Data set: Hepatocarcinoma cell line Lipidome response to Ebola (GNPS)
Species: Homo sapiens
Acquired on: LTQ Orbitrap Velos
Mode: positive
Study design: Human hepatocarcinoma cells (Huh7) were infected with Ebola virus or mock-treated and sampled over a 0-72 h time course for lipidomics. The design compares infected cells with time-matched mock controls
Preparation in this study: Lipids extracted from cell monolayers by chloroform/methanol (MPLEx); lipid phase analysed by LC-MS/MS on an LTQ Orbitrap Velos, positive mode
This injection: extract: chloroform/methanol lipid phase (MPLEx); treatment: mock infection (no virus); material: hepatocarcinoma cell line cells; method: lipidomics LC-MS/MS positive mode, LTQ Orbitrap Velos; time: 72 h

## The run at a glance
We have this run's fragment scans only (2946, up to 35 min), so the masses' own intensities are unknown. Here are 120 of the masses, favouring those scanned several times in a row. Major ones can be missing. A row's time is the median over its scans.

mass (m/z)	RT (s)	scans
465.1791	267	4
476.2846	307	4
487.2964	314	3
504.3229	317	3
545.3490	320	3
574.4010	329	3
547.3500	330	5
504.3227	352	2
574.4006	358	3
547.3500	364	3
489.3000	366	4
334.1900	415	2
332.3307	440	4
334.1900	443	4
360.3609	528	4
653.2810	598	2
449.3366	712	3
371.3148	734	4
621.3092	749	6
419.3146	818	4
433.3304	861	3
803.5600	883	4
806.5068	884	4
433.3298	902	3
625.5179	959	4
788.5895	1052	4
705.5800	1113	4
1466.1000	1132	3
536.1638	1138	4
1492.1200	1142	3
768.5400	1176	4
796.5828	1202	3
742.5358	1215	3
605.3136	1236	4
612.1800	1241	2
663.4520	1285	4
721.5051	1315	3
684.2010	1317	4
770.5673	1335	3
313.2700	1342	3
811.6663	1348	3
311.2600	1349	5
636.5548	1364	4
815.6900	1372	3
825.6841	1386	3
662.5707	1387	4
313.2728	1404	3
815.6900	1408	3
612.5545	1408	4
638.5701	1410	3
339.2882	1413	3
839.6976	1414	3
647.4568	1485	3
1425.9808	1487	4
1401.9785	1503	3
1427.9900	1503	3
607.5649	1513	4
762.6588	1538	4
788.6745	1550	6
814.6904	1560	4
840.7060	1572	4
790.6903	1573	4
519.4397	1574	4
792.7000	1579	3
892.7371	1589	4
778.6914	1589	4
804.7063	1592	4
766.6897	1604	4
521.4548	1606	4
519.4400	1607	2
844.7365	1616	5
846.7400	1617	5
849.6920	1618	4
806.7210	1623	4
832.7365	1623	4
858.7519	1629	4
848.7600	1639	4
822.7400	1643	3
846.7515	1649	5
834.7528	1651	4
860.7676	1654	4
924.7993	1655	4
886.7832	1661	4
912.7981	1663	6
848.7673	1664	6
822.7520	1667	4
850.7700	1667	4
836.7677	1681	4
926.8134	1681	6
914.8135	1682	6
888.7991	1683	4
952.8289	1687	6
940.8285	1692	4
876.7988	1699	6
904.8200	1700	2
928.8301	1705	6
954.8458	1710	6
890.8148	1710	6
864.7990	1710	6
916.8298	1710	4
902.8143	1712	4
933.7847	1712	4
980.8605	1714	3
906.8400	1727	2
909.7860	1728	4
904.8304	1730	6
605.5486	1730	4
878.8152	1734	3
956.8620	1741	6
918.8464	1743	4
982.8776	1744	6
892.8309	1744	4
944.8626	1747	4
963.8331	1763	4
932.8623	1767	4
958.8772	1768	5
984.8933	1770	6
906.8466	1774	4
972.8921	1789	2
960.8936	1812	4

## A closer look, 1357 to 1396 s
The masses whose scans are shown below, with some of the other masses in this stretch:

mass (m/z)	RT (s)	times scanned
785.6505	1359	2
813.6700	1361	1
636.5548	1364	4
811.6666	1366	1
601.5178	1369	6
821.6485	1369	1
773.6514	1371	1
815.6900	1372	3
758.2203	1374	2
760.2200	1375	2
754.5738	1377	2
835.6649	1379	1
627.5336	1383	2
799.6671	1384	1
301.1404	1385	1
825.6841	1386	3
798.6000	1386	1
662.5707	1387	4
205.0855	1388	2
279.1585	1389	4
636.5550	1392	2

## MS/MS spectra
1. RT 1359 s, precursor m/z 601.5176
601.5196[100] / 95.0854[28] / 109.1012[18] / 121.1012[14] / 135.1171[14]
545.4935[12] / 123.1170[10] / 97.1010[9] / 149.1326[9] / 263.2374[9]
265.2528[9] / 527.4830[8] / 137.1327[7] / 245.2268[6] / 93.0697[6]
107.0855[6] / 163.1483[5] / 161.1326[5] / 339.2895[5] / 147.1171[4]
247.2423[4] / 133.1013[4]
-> Tentative composition C39H69O4+. (p = 0.85).
Peak assignments:
  601.5196: C39H69O4+ (precursor)
  545.4935: C36H65O3+ (C3H4O lost)
  527.4830: C36H63O2+ (C3H6O2 lost)
  339.2895: C21H39O3+
  265.2528: C18H33O+
  263.2374: C18H31O+
  247.2423: C18H31+
  245.2268: C18H29+
  163.1483: C12H19+
  161.1326: C12H17+
  149.1326: C11H17+
  147.1171: C11H15+
  137.1327: C10H17+
  135.1171: C10H15+
  133.1013: C10H13+
  123.1170: C9H15+
  121.1012: C9H13+
  109.1012: C8H13+
  107.0855: C8H11+
  97.1010: C7H13+
  95.0854: C7H11+
  93.0697: C7H9+

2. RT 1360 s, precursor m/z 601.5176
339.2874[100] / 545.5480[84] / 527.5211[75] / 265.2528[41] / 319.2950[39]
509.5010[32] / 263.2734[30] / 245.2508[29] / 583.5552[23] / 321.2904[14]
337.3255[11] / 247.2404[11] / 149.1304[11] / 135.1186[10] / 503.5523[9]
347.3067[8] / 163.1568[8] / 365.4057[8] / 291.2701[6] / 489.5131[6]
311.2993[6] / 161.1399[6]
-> Tentative composition C39H69O4+.

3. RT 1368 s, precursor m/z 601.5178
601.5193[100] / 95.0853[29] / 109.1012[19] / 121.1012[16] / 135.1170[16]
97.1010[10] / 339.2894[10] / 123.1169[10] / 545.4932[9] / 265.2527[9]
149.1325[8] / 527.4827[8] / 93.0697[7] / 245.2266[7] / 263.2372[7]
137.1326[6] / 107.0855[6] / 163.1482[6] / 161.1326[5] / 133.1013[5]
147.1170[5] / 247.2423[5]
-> C39H69O4+; most likely C39H70O5 as [M+H-H2O]+. No structure assigned. (p = 0.85).
Peak assignments:
  601.5193: C39H69O4+ (precursor)
  545.4932: C36H65O3+ (C3H4O lost)
  527.4827: C36H63O2+ (C3H6O2 lost)
  339.2894: C21H39O3+
  265.2527: C18H33O+
  263.2372: C18H31O+
  247.2423: C18H31+
  245.2266: C18H29+
  163.1482: C12H19+
  161.1326: C12H17+
  149.1325: C11H17+
  147.1170: C11H15+
  137.1326: C10H17+
  135.1170: C10H15+
  133.1013: C10H13+
  123.1169: C9H15+
  121.1012: C9H13+
  109.1012: C8H13+
  107.0855: C8H11+
  97.1010: C7H13+
  95.0853: C7H11+
  93.0697: C7H9+

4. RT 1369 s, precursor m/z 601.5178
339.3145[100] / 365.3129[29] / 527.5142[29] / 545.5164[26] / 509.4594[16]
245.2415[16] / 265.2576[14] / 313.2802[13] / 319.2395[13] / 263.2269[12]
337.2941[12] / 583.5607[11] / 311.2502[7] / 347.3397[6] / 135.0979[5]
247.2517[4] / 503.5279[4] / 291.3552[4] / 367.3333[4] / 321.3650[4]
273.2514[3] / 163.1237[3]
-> Tentative composition C39H69O4+. This scan alone may not settle the call. Some main peaks are unassigned, so the spectrum may be mixed.

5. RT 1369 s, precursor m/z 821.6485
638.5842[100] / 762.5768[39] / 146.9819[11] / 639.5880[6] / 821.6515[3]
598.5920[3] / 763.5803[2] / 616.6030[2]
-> C46H91N2NaO6P+; most likely C46H91N2O6P as [M+Na]+. No structure assigned. (p = 0.99). Class: Sphingolipids.
Peak assignments:
  821.6515: C46H91N2NaO6P+ (precursor)
  762.5768: C43H82NNaO6P+ (C3H9N lost)
  146.9819: C2H5NaO4P+

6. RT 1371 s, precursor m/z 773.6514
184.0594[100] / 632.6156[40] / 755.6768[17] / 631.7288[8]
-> Tentative composition C44H90N2O6P+. This scan alone may not settle the call.

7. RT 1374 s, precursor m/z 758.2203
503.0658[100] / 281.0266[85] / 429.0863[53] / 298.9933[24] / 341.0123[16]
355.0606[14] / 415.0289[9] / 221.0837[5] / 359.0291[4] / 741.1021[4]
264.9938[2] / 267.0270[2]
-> Reads as siloxane background ion. This scan alone may not settle the call. (p = 0.93)

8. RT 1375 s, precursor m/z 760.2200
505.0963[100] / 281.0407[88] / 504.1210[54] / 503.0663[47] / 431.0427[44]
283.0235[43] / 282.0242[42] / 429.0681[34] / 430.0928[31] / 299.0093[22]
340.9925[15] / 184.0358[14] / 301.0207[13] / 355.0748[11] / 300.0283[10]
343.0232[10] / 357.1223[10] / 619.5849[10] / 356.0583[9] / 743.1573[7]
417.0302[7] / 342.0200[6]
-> Reads as siloxane background ion. This scan alone may not settle the call. (p = 0.93)

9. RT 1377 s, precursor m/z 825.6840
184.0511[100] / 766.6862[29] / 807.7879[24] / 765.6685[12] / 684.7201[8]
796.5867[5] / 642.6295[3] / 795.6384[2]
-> Tentatively the lipid SM 43:3;O2 (C48H93N2O6P, [M+H]+). This scan alone may not settle the call. (p = 0.67).
Peak assignments:
  766.6862: C47H93NO4P+ (CHNO2 lost)

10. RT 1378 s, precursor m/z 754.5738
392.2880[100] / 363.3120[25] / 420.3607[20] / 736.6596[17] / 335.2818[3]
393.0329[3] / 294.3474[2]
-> Tentative composition C43H81NO7P+. Some main peaks are unassigned, so the spectrum may be mixed.

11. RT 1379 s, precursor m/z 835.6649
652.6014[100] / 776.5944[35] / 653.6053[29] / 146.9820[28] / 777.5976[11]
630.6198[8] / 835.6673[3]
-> C47H93N2NaO6P+; most likely C47H93N2O6P as [M+Na]+. No structure assigned. (p = 0.95).
Peak assignments:
  835.6673: C47H93N2NaO6P+ (precursor)
  776.5944: C44H84NNaO6P+ (C3H9N lost)
  146.9820: C2H5NaO4P+

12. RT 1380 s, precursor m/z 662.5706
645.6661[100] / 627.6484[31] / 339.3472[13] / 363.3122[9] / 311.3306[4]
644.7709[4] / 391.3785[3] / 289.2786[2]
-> Reads as inorganic or metal-containing ion. (p = 0.80)

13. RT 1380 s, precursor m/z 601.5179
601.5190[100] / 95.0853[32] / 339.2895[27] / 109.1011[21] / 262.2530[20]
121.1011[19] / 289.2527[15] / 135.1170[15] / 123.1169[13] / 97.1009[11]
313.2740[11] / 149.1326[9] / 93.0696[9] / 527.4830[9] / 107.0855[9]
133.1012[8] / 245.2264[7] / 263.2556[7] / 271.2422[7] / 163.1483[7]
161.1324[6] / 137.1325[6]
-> Tentative composition C39H69O4+. (p = 0.80).
Peak assignments:
  601.5190: C39H69O4+ (precursor)
  527.4830: C36H63O2+ (C3H6O2 lost)
  339.2895: C21H39O3+
  313.2740: C19H37O3+
  289.2527: C20H33O+
  271.2422: C20H31+
  245.2264: C18H29+
  163.1483: C12H19+
  161.1324: C12H17+
  149.1326: C11H17+
  137.1325: C10H17+
  135.1170: C10H15+
  133.1012: C10H13+
  123.1169: C9H15+
  121.1011: C9H13+
  109.1011: C8H13+
  107.0855: C8H11+
  97.1009: C7H13+
  95.0853: C7H11+
  93.0696: C7H9+

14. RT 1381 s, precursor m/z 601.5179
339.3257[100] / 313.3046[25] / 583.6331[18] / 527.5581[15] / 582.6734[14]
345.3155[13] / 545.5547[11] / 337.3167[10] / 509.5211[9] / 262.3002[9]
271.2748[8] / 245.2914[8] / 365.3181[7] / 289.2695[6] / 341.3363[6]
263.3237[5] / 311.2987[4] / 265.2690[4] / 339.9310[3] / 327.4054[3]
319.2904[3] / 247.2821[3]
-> Tentative composition C39H69O4+. This scan alone may not settle the call. (p = 0.78).
Peak assignments:
  345.3155: C24H41O+
  339.3257: C22H43O2+

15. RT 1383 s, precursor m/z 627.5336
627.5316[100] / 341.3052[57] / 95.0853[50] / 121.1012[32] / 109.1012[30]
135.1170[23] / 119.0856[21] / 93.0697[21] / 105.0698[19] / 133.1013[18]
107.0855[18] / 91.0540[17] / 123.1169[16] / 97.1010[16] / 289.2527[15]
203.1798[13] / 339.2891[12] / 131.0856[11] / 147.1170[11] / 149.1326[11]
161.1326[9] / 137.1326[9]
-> C41H71O4+; most likely C41H72O5 as [M+H-H2O]+. No structure assigned. (p = 0.92). Class: Glycerolipids.
Peak assignments:
  627.5316: C41H71O4+ (precursor)
  341.3052: C21H41O3+
  339.2891: C21H39O3+
  289.2527: C20H33O+
  203.1798: C15H23+
  161.1326: C12H17+
  149.1326: C11H17+
  147.1170: C11H15+
  137.1326: C10H17+
  135.1170: C10H15+
  133.1013: C10H13+
  131.0856: C10H11+
  123.1169: C9H15+
  121.1012: C9H13+
  119.0856: C9H11+
  109.1012: C8H13+
  107.0855: C8H11+
  105.0698: C8H9+
  97.1010: C7H13+
  95.0853: C7H11+
  93.0697: C7H9+
  91.0540: C7H7+

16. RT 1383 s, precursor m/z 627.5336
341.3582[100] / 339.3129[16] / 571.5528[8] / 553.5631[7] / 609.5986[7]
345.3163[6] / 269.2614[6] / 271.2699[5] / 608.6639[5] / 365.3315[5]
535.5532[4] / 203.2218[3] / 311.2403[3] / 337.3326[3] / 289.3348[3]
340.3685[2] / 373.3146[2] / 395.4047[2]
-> Ion formula C41H71O4+; adduct and structure open. This scan alone may not settle the call. Some main peaks are unassigned, so the spectrum may be mixed.

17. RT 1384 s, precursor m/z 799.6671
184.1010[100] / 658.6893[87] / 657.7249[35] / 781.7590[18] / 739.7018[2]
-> Tentative composition C46H92N2O6P+. This scan alone may not settle the call.

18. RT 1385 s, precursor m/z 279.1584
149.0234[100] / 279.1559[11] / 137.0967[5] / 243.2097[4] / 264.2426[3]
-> C16H23O4+; most likely C16H22O4 as [M+H]+. No structure assigned. (p = 0.82). Class: Benzene and substituted derivatives.
Peak assignments:
  279.1559: C16H23O4+ (precursor)
  149.0234: C8H5O3+ (C8H18O lost)
  137.0967: C9H13O+ (C7H10O3 lost)

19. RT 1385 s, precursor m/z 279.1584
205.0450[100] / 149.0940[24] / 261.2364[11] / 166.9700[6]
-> Ion formula C16H23O4+; adduct and structure open. This scan alone may not settle the call. Some main peaks are unassigned, so the spectrum may be mixed.

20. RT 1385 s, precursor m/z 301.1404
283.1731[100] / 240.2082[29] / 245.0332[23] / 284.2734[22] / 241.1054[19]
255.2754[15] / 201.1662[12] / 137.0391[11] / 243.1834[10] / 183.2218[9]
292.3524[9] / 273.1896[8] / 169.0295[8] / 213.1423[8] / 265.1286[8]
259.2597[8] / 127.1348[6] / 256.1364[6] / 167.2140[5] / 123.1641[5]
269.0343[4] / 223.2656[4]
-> Tentative composition C16H22NaO4+. This ion alone may not settle the call. Some main peaks are unassigned, so the spectrum may be mixed.

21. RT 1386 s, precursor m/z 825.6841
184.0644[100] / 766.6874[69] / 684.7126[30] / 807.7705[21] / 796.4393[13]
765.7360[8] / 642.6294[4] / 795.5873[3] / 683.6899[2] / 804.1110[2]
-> Tentative composition C48H94N2O6P+. This scan alone may not settle the call.

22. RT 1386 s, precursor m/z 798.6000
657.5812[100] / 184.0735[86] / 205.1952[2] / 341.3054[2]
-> Ion formula C45H85NO8P+; adduct and structure open. (p = 0.99). Class: Glycerophospholipids.
Peak assignments:
  657.5812: C43H77O4+ (C2H8NO4P lost)
  184.0735: C5H15NO4P+

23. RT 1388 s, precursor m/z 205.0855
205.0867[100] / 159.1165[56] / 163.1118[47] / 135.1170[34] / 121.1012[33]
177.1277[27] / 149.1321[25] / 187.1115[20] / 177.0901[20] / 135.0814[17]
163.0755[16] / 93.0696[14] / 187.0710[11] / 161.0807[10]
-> Ion formula C12H13O3+; adduct and structure open. This scan alone may not settle the call.

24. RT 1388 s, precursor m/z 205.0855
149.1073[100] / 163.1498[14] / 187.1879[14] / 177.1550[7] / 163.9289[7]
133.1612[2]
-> Ion formula C12H13O3+; adduct and structure open. This scan alone may not settle the call. Some main peaks are unassigned, so the spectrum may be mixed.

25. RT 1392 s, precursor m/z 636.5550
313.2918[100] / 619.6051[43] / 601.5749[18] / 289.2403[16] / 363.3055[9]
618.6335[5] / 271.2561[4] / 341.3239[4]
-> Ion formula C39H74NO5+; adduct and structure open. This scan alone may not settle the call.

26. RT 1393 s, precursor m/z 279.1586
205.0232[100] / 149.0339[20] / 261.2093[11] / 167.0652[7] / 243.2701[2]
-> Ion formula C16H23O4+; adduct and structure open. This scan alone may not settle the call. Some main peaks are unassigned, so the spectrum may be mixed.

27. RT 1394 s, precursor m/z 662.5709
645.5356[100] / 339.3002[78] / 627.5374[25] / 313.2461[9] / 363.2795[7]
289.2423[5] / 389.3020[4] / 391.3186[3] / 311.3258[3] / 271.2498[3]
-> Ion formula C41H76NO5+; adduct and structure open. This scan alone may not settle the call.

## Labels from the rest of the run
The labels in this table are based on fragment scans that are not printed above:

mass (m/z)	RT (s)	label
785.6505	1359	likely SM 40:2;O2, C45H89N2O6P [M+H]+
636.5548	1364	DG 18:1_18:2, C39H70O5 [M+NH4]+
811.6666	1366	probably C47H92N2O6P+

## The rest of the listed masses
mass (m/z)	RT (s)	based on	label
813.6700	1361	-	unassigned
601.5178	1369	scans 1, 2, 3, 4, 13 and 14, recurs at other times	probably C39H70O5 [M+H-H2O]+ (perhaps background, or a peak's tail)
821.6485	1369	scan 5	probably C46H91N2O6P [M+Na]+
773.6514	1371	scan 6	tentatively C44H90N2O6P+
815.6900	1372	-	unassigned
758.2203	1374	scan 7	probably a siloxane background ion
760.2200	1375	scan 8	probably a siloxane background ion
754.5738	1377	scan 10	tentatively C43H81NO7P+ (the spectrum may be mixed)
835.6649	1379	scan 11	probably C47H93N2O6P [M+Na]+
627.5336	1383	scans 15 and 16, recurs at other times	probably C41H72O5 [M+H-H2O]+ (perhaps background, or a peak's tail)
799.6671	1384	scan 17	tentatively C46H92N2O6P+
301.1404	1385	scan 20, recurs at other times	tentatively C16H22NaO4+ (the spectrum may be mixed) (perhaps background, or a peak's tail)
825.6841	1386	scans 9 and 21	tentatively SM 43:3;O2, C48H93N2O6P [M+H]+
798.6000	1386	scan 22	C45H85NO8P+
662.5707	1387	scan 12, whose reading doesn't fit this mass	unassigned
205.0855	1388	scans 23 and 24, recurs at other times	probably C12H13O3+ (perhaps background, or a peak's tail)
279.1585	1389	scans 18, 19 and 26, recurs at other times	probably C16H22O4 [M+H]+ (perhaps background, or a peak's tail)
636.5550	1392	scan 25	probably C39H74NO5+